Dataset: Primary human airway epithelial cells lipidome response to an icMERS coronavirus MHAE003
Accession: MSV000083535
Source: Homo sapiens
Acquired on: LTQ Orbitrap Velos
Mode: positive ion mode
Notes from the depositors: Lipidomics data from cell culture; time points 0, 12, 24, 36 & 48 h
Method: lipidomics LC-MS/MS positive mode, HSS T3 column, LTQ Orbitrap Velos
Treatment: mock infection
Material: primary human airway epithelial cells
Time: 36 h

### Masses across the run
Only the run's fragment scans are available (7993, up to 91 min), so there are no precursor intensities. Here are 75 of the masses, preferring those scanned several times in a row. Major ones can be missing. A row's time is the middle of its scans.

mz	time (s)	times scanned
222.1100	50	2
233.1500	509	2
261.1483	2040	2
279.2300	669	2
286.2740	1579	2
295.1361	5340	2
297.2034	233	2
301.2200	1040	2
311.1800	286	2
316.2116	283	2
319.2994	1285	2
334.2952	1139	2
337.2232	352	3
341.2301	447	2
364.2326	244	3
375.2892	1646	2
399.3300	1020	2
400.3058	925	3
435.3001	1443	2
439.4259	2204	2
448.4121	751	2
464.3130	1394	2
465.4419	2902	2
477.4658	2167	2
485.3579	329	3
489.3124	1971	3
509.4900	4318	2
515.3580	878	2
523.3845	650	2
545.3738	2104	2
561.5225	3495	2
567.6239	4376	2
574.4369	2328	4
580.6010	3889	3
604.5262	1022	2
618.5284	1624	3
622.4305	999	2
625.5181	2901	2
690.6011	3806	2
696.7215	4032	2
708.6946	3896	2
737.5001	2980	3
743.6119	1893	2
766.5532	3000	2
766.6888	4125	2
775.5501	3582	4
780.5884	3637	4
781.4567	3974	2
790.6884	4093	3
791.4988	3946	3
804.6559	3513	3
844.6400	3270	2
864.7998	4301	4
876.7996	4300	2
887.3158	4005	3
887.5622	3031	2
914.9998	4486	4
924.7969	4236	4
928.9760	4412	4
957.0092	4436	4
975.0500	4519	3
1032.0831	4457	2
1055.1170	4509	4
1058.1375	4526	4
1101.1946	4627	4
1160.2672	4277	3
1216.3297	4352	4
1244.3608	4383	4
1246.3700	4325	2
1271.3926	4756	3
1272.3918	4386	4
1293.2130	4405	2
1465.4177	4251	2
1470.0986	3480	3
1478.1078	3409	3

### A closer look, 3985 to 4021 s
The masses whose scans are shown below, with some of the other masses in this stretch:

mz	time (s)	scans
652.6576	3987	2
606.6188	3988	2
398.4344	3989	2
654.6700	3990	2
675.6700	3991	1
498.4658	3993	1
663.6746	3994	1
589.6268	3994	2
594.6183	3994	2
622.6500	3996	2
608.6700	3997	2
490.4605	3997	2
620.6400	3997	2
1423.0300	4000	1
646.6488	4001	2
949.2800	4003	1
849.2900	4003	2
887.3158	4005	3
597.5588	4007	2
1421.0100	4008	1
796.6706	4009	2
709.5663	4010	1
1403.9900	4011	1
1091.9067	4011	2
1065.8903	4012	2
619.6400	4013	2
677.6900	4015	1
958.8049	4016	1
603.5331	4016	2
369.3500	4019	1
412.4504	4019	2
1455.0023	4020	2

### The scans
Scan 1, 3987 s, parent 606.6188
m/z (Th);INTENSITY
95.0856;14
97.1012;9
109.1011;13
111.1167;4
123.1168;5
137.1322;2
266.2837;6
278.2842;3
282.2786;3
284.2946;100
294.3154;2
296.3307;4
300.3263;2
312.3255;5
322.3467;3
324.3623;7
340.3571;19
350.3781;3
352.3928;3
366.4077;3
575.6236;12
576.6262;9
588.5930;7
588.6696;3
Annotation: Best ion formula, uncertain: C40H80NO2+.
Peaks: m/z 95.0856 C7H11+ | m/z 97.1012 C7H13+ | m/z 109.1011 C8H13+ | m/z 123.1168 C9H15+ | m/z 266.2837 C18H36N+ | m/z 284.2946 C18H38NO+ | m/z 296.3307 C20H42N+ | m/z 312.3255 C20H42NO+ | m/z 324.3623 C22H46N+ | m/z 340.3571 C22H46NO+
Structure candidates for C40H79NO2 [M+H]+, most likely first: N-octadecanoyldocosanamide, CCCCCCCCCCCCCCCCCCCCCC(=O)NC(=O)CCCCCCCCCCCCCCCCC, p=0.14 | N-[(E,2S,3R)-3-hydroxyoctadec-4-en-2-yl]docosanamide, CCCCCCCCCCCCCC=CC(O)C(C)NC(=O)CCCCCCCCCCCCCCCCCCCCC, p=0.06 | CCCCCCCCCCCCCC=CCC(CO)NC(=O)CCCCCCCCCCCCCCCCCCCCC (in silico), p=0.03 | not listed, p=0.77

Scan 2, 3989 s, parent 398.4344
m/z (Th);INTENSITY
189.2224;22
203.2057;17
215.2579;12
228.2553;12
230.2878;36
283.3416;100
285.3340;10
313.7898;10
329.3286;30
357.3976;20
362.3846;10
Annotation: Ion formula C26H56NO+; adduct and structure open. A better scan would help confirm this. Some main peaks are unassigned, so the spectrum may be mixed.

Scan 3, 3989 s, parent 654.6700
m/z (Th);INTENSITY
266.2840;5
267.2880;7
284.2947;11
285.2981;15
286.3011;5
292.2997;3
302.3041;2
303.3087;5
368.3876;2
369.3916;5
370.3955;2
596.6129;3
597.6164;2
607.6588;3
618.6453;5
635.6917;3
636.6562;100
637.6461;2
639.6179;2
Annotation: Reads as inorganic or metal-containing ion. A better scan would help confirm this.

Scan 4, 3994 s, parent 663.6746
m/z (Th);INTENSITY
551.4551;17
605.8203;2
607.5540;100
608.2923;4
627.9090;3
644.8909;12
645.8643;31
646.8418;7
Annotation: Best ion formula, uncertain: C43H87N2O2+. Another ion of the same compound would help confirm this.

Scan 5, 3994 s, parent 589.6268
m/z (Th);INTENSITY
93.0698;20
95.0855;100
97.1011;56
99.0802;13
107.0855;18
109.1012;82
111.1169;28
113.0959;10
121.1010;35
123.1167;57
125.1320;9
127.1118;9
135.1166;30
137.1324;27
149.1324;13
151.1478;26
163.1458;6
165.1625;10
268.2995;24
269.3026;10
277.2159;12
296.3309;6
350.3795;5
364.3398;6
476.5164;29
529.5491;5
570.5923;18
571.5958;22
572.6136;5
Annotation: Fragments with one fitting formula: 151.1478 C11H19+, 149.1324 C11H17+, 137.1324 C10H17+, 135.1166 C10H15+, 125.1320 C9H17+, 123.1167 C9H15+, 121.1010 C9H13+, 111.1169 C8H15+, 109.1012 C8H13+, 107.0855 C8H11+, 97.1011 C7H13+, 95.0855 C7H11+, 93.0698 C7H9+. Tentative formulas, best first: C41H81O+ 0.48. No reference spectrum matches.

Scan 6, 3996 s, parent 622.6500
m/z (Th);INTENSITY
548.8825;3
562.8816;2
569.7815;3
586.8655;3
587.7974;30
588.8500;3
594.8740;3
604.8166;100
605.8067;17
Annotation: Best ion formula, uncertain: C41H84NO2+. A better scan would help confirm this.

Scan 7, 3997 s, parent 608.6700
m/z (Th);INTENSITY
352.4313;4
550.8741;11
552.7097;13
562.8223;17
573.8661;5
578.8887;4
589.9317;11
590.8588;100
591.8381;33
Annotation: Best ion formula, uncertain: C41H86NO+. A better scan would help confirm this.

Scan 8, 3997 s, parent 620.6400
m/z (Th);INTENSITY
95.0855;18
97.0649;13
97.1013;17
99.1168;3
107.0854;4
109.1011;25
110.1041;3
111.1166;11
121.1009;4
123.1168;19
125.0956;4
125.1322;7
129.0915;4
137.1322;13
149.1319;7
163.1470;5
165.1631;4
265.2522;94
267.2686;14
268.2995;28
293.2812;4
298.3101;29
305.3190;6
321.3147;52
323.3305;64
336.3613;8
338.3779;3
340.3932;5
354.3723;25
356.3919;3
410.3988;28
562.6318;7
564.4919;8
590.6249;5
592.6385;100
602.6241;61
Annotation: Best ion formula, uncertain: C42H83O2+. The selected precursor is its M+1 isotope peak.

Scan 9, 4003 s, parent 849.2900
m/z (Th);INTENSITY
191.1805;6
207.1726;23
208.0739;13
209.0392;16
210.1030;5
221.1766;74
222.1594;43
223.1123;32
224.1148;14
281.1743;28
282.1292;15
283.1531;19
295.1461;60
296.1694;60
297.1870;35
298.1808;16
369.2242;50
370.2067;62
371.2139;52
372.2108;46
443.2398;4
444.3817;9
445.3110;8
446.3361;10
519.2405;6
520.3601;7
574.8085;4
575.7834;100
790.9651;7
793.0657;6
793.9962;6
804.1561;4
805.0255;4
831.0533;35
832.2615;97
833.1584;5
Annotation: Reads as siloxane background ion. A better scan would help confirm this.

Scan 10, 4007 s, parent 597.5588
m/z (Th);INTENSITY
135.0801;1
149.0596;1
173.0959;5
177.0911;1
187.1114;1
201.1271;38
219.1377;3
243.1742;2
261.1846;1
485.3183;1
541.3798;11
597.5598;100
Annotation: Tentative formulas, best first: C41H73O2+ 0.74. The first would be C41H72O2 as [M+H]+. Assuming C41H73O2+: peaks explained: 243.1742 C17H23O+, 219.1377 C14H19O2+, 201.1271 C14H17O+, 173.0959 C12H13O+. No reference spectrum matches.

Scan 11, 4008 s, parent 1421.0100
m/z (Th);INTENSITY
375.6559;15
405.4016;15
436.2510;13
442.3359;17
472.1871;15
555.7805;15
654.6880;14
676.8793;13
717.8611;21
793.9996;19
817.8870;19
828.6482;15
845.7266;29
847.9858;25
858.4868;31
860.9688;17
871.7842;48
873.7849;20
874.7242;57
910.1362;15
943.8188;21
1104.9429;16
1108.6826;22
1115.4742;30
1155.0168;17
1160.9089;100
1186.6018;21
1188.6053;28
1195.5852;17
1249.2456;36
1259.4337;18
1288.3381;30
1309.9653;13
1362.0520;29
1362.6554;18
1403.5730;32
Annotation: Best ion formula, uncertain: C77H148NO17P2+. Another ion of the same compound would help confirm this. Some main peaks are unassigned, so the spectrum may be mixed.

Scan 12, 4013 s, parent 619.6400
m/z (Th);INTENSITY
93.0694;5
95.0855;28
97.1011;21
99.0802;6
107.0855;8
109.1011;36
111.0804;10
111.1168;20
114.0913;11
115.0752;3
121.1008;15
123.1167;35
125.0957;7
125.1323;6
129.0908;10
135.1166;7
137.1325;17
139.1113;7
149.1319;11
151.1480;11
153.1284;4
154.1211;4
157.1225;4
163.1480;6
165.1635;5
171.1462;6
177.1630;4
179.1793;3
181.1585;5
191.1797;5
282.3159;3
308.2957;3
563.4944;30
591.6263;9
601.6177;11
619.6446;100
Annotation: C42H83O2+; most likely C42H82O2 as [M+H]+. No structure assigned.
Peaks: m/z 93.0694 C7H9+ | m/z 95.0855 C7H11+ | m/z 97.1011 C7H13+ | m/z 99.0802 C6H11O+ | m/z 107.0855 C8H11+ | m/z 109.1011 C8H13+ | m/z 111.0804 C7H11O+ | m/z 111.1168 C8H15+ | m/z 115.0752 C6H11O2+ | m/z 121.1008 C9H13+ | m/z 123.1167 C9H15+ | m/z 125.0957 C8H13O+ | m/z 125.1323 C9H17+ | m/z 129.0908 C7H13O2+ | m/z 135.1166 C10H15+ | m/z 137.1325 C10H17+ | m/z 139.1113 C9H15O+ | m/z 149.1319 C11H17+ | m/z 151.1480 C11H19+ | m/z 153.1284 C10H17O+ | m/z 157.1225 C9H17O2+ | m/z 163.1480 C12H19+ | m/z 165.1635 C12H21+ | m/z 177.1630 C13H21+ | m/z 179.1793 C13H23+ | m/z 181.1585 C12H21O+ | m/z 191.1797 C14H23+ | m/z 619.6446 C42H83O2+ precursor

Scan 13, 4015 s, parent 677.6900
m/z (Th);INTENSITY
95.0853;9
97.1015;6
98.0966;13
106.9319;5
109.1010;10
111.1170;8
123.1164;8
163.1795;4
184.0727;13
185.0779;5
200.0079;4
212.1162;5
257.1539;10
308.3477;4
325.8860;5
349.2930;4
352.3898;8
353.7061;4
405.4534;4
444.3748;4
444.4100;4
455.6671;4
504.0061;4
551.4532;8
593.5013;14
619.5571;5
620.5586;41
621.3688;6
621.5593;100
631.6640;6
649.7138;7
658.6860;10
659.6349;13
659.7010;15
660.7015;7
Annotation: Fragments with one fitting formula: 111.1170 C8H15+, 109.1010 C8H13+, 98.0966 C6H12N+, 97.1015 C7H13+, 95.0853 C7H11+. Formula: undetermined. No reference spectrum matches.

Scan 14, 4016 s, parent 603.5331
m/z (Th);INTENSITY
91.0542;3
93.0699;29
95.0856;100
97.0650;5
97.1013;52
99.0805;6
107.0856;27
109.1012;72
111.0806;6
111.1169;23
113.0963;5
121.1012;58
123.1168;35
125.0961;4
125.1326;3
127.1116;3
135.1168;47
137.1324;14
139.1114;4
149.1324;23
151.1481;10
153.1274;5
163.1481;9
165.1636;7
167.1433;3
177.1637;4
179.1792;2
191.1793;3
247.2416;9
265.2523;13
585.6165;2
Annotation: C39H71O4+; most likely C39H72O5 as [M+H-H2O]+. No structure assigned.
Peaks: m/z 93.0699 C7H9+ | m/z 95.0856 C7H11+ | m/z 97.0650 C6H9O+ | m/z 97.1013 C7H13+ | m/z 99.0805 C6H11O+ | m/z 107.0856 C8H11+ | m/z 109.1012 C8H13+ | m/z 111.0806 C7H11O+ | m/z 111.1169 C8H15+ | m/z 113.0963 C7H13O+ | m/z 121.1012 C9H13+ | m/z 123.1168 C9H15+ | m/z 135.1168 C10H15+ | m/z 137.1324 C10H17+ | m/z 139.1114 C9H15O+ | m/z 149.1324 C11H17+ | m/z 151.1481 C11H19+ | m/z 153.1274 C10H17O+ | m/z 163.1481 C12H19+ | m/z 165.1636 C12H21+ | m/z 247.2416 C18H31+ | m/z 265.2523 C18H33O+

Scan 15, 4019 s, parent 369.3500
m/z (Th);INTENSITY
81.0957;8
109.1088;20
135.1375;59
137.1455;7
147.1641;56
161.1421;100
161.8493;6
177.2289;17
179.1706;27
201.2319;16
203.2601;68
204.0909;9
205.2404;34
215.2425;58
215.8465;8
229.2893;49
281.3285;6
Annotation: Ion formula C27H45+; adduct and structure open. A better scan would help confirm this. Some main peaks are unassigned, so the spectrum may be mixed.

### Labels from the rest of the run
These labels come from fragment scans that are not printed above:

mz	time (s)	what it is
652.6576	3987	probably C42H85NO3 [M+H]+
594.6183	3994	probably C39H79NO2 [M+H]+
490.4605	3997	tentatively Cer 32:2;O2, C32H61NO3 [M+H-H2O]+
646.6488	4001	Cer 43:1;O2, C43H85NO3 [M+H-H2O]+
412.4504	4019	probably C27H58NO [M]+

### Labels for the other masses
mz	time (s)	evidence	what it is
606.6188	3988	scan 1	tentatively C40H80NO2+
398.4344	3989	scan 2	probably C26H56NO+ (the spectrum may be mixed)
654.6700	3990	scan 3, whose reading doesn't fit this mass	unassigned
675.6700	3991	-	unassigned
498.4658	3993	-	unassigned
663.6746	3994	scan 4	tentatively C43H87N2O2+
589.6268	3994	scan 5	unassigned
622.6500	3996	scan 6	tentatively C41H84NO2+
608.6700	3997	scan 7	tentatively C41H86NO+
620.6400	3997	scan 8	perhaps an isotope peak of C42H83O2+
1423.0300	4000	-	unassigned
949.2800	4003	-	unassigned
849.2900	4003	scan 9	probably a siloxane background ion
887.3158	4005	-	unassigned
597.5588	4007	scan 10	unassigned
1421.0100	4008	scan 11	tentatively C77H148NO17P2+ (the spectrum may be mixed)
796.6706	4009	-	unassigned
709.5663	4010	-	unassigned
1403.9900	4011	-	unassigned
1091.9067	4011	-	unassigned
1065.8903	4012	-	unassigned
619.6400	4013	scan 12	probably C42H82O2 [M+H]+
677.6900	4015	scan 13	unassigned
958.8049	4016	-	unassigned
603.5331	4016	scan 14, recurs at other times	probably C39H72O5 [M+H-H2O]+ (perhaps background, or a peak's tail)
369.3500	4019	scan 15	probably C27H45+ (the spectrum may be mixed)
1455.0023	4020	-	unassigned